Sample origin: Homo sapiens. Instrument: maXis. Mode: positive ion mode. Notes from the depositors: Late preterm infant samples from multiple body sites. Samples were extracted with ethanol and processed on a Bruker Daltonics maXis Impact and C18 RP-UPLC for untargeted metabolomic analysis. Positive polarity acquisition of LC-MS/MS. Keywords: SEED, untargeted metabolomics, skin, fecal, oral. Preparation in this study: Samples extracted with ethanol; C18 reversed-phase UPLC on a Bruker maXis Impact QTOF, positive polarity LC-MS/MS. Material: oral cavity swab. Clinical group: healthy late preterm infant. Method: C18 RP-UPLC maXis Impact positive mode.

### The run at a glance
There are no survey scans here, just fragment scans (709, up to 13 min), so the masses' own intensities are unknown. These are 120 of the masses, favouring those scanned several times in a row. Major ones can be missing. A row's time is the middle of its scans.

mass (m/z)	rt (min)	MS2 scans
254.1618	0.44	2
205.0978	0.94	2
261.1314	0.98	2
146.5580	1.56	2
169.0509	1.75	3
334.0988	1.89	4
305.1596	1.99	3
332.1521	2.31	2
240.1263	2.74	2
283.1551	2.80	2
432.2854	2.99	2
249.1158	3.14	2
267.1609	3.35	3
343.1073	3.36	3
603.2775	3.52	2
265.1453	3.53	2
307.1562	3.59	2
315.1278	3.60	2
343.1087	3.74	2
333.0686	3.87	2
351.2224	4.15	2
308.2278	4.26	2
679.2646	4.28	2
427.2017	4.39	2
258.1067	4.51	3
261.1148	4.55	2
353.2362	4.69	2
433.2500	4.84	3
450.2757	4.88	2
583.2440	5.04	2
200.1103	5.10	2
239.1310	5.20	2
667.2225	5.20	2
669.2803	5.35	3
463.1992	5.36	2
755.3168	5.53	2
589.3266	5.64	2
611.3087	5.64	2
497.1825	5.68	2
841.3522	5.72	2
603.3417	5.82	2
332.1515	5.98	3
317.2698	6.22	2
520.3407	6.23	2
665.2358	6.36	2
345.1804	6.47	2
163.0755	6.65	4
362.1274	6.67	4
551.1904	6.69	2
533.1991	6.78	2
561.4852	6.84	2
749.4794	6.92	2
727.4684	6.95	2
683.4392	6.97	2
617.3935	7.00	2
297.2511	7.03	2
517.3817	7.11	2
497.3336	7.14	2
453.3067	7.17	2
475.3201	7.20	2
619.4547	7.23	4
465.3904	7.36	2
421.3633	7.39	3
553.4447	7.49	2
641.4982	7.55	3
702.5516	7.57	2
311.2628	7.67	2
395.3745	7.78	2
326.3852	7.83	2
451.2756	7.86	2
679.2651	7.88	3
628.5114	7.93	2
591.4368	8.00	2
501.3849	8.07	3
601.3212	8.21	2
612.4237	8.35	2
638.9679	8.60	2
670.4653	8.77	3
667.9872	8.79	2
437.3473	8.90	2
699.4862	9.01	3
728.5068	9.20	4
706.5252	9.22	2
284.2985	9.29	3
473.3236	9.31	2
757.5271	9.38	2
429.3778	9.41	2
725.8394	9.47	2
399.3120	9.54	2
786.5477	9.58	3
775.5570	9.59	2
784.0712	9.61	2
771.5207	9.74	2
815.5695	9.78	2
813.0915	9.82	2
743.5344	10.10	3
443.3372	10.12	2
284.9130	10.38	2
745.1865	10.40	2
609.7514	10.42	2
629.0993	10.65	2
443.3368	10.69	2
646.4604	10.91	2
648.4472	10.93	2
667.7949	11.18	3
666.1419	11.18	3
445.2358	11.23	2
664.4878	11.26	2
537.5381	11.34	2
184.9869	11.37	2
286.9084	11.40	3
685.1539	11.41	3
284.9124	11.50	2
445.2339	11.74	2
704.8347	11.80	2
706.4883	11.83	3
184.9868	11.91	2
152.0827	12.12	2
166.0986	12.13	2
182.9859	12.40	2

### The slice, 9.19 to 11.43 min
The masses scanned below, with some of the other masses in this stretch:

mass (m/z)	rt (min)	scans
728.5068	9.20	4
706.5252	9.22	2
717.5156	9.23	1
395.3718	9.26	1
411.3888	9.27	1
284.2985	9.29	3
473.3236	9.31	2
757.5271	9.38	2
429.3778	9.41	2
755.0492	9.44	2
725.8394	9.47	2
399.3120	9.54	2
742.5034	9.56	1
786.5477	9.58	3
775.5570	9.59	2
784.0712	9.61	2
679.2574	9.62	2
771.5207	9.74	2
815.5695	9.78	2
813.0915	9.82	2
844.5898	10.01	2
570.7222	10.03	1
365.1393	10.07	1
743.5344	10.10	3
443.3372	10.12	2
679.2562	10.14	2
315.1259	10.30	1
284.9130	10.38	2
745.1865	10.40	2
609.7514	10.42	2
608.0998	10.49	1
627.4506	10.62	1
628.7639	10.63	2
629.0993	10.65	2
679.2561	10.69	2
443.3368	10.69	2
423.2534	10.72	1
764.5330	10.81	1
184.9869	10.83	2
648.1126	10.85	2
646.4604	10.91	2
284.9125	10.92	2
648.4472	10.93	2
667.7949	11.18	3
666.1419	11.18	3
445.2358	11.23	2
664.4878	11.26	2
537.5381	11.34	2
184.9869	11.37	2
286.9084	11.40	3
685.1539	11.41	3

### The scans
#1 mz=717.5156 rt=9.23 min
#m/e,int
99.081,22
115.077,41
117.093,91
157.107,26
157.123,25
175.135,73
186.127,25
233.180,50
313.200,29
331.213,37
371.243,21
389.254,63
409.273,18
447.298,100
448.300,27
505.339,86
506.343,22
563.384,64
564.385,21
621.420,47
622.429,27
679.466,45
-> By mass alone: 117.093 C6H13O2+. Candidate ion formulas, none certain: C40H69N4O7+ 0.09. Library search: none.

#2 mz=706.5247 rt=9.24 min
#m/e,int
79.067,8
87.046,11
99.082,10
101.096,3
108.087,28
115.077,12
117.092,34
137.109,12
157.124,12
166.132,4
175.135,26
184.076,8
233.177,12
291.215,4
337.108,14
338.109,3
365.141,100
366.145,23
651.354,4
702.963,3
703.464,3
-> By mass alone: 157.124 C9H17O2+, 137.109 C8H13N2+, 87.046 C4H7O2+. No formula scored well. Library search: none.

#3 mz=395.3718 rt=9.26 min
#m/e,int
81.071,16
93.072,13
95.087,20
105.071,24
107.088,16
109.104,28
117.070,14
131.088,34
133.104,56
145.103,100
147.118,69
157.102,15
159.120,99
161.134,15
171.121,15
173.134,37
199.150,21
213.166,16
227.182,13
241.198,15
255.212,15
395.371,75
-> Tentative composition C29H47+. Estimated probability 0.85. Likely class: Steroids and steroid derivatives. This scan alone may not settle the call.
Possible structures (probability): Ikshusterol, CCC(CCC(C)C1CCC2C3C(O)C=C4CC(O)CCC4(C)C3CCC12C)C(C)C as [M+H-2H2O]+: 15% | Stigmast-4-ene-3,6-diol, CCC(CCC(C)C1CCC2C3CC(O)C4=CC(O)CCC4(C)C3CCC12C)C(C)C as [M+H-2H2O]+: 4% | CCC(CCC(C)C1CCC2C3C=CC4=CC=CCC4(C)C3CCC12C)C(C)C as [M+H]+: 3% | none of these: 78%

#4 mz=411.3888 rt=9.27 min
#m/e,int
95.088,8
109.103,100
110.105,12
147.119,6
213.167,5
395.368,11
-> Likely formula C26H50O3 ([M+H]+, ion C26H51O3+). This scan alone may not settle the call. Estimated probability 0.84.

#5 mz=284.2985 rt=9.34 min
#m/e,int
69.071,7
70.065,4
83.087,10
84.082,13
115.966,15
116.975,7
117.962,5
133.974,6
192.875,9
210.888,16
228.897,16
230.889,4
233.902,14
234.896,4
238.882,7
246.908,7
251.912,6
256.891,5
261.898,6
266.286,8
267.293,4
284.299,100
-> Reads as inorganic or metal-containing ion. Estimated probability 0.80.

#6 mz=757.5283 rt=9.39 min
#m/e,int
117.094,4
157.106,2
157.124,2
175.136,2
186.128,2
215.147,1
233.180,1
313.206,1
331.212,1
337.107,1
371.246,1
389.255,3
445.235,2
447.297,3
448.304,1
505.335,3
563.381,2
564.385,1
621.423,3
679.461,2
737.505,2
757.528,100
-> Tentative composition C42H75N2NaO6P+. This ion alone may not settle the call. Estimated probability 0.87.

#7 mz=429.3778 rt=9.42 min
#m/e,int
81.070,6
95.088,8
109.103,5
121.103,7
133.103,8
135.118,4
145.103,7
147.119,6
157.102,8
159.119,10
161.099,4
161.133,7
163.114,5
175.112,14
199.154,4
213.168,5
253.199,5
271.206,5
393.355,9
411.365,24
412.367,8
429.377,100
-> Mass differences fit H2O to 411.365, 2 H2O to 393.355. Peaks explained: 411.365 C29H47O+, 175.112 C12H15O+. Tentatively CCC(CCC(C)C1CCC2C3C(=O)C=C4CC(O)CCC4(C)C3CCC12C)C(C)C or a related isomer (C29H48O2, [M+H]+). Estimated probability 0.51. Likely class: Steroids and steroid derivatives.
Possible structures for C29H48O2 [M+H]+ (probability): CCC(CCC(C)C1CCC2C3C(=O)C=C4CC(O)CCC4(C)C3CCC12C)C(C)C: 35% | CCC(CCC(C)C1CCC2C3C(C=O)=C4CC(O)CCC4(C)C3CCC12C)C(C)C: 7% | Stigmastane-3,6-dione, CCC(CCC(C)C1CCC2C3CC(=O)C4CC(=O)CCC4(C)C3CCC12C)C(C)C: 5% | none of these: 53%

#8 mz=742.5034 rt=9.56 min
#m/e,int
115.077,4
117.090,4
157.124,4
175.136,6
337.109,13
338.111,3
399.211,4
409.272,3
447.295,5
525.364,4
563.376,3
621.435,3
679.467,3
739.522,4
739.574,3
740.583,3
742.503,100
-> By mass alone: 115.077 C6H11O2+. Candidate ion formulas, none certain: C40H73NO9P+ 0.21. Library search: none.

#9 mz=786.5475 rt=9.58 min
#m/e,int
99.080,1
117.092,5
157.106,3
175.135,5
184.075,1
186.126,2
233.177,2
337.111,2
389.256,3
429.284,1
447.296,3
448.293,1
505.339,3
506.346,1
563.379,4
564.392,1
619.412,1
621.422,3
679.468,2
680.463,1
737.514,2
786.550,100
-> A weak lead: PC O-36:6, C44H78NO7P, [M+Na]+. This ion alone may not settle the call. Estimated probability 0.69.

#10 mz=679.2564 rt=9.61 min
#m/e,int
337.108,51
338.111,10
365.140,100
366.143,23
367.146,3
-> Candidate ion formulas, none certain: C40H39O10+ 0.17. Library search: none.

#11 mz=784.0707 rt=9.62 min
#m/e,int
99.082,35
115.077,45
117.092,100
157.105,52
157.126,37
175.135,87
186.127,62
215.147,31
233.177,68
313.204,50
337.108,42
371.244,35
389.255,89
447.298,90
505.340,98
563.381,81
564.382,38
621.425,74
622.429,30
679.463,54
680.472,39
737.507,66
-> By mass alone: 115.077 C6H11O2+, 99.082 C6H11O+. No formula scored well. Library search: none.

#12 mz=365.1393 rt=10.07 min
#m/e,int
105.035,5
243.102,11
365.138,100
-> Tentative composition C20H22NaO5+. This scan alone may not settle the call. Estimated probability 0.87.

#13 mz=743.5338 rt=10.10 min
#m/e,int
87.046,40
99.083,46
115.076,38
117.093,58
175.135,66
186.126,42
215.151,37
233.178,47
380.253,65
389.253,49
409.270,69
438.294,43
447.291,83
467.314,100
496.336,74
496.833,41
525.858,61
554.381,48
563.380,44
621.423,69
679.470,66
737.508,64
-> By mass alone: 117.093 C6H13O2+, 99.083 C6H11O+, 87.046 C4H7O2+. No formula scored well. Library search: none.

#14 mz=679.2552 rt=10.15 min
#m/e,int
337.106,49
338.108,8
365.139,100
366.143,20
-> Candidate ion formulas, none certain: C33H43O15+ 0.16; C40H39O10+ 0.11; C31H44NaO15+ 0.08. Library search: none.

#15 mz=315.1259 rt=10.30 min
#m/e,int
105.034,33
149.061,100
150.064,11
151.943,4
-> Assigned product ions: 149.061 C9H9O2+, 105.034 C7H5O+. Likely Diethylene glycol dibenzoate, O=C(OCCOCCOC(=O)c1ccccc1)c1ccccc1 or a close isomer (C18H18O5, [M+H]+). Estimated probability 0.89.
Possible structures for C18H18O5 [M+H]+ (probability): Diethylene glycol dibenzoate, O=C(OCCOCCOC(=O)c1ccccc1)c1ccccc1: 45% | none of these: 55%

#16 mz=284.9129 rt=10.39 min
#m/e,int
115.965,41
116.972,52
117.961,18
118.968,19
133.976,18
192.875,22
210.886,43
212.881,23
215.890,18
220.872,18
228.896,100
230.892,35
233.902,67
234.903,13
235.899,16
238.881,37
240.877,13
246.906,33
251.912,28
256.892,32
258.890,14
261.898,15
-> Reads as inorganic or metal-containing ion. Estimated probability 0.80.

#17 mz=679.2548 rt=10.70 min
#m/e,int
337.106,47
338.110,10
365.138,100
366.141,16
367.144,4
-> Candidate ion formulas, none certain: C40H39O10+ 0.32. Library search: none.

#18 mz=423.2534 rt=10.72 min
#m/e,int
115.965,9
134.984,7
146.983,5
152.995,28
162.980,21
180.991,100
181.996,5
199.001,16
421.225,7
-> [M+H]+ of C20H39O7P; best candidate, uncertain: dibutyl 2-dibutoxyphosphorylbutanedioate, CCCCOC(=O)CC(C(=O)OCCCC)P(=O)(OCCCC)OCCCC. This scan alone may not settle the call. Estimated probability 0.56.
Possible structures for C20H39O7P [M+H]+ (probability): dibutyl 2-dibutoxyphosphorylbutanedioate, CCCCOC(=O)CC(C(=O)OCCCC)P(=O)(OCCCC)OCCCC: 56% | none of these: 44%

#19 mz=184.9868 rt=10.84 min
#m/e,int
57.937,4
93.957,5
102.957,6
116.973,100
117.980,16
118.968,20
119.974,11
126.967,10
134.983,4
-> Reads as inorganic or metal-containing ion. Estimated probability 0.80.

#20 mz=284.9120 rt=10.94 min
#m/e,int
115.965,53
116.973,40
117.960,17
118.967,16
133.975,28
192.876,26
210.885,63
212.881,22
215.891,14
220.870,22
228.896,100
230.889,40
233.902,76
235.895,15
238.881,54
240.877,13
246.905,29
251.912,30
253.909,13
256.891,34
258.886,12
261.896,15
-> Reads as inorganic or metal-containing ion. Estimated probability 0.80.

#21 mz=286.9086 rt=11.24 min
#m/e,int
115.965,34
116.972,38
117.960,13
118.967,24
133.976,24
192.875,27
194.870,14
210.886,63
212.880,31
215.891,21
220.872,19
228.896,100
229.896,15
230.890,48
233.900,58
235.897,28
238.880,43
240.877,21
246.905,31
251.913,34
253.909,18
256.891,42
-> Reads as inorganic or metal-containing ion. Estimated probability 0.80.

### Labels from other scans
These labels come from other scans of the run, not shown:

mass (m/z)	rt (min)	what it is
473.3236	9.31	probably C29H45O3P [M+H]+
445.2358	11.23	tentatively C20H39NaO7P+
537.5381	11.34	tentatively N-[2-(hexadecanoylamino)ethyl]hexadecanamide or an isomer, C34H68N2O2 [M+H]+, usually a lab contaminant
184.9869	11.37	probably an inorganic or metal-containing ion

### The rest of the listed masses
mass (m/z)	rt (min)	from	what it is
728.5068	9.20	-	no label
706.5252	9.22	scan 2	no label
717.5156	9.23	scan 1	no label
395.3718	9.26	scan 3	tentatively C29H47+
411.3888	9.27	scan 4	probably C26H50O3 [M+H]+
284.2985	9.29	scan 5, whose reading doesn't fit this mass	no label
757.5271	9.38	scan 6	tentatively C42H75N2NaO6P+
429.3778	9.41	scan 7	tentatively CCC(CCC(C)C1CCC2C3C(=O)C=C4CC(O)CCC4(C)C3CCC12C)C(C)C or an isomer, C29H48O2 [M+H]+
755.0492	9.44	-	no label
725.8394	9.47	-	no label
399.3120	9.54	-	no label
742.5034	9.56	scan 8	no label
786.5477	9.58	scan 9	tentatively PC O-36:6, C44H78NO7P [M+Na]+
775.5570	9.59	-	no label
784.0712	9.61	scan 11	no label
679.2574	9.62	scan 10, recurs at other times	no label (perhaps background, or a peak's tail)
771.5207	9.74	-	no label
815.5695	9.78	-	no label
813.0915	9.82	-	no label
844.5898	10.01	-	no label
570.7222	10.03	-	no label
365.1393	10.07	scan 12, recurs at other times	tentatively C20H22NaO5+ (perhaps background, or a peak's tail)
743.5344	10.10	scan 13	no label
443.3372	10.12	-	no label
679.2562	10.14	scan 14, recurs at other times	no label (perhaps background, or a peak's tail)
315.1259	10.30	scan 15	likely Diethylene glycol dibenzoate or an isomer, C18H18O5 [M+H]+, usually a lab contaminant
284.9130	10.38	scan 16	probably an inorganic or metal-containing ion
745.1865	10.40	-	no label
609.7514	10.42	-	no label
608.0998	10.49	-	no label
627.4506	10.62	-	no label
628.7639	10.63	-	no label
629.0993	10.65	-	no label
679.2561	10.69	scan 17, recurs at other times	no label (perhaps background, or a peak's tail)
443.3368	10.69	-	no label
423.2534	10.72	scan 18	tentatively dibutyl 2-dibutoxyphosphorylbutanedioate, C20H39O7P [M+H]+, usually a lab contaminant
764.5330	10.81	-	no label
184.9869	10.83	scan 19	probably an inorganic or metal-containing ion
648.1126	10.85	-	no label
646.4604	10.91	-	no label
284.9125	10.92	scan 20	probably an inorganic or metal-containing ion
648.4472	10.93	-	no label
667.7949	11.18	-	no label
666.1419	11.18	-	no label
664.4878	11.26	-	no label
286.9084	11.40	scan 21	probably an inorganic or metal-containing ion
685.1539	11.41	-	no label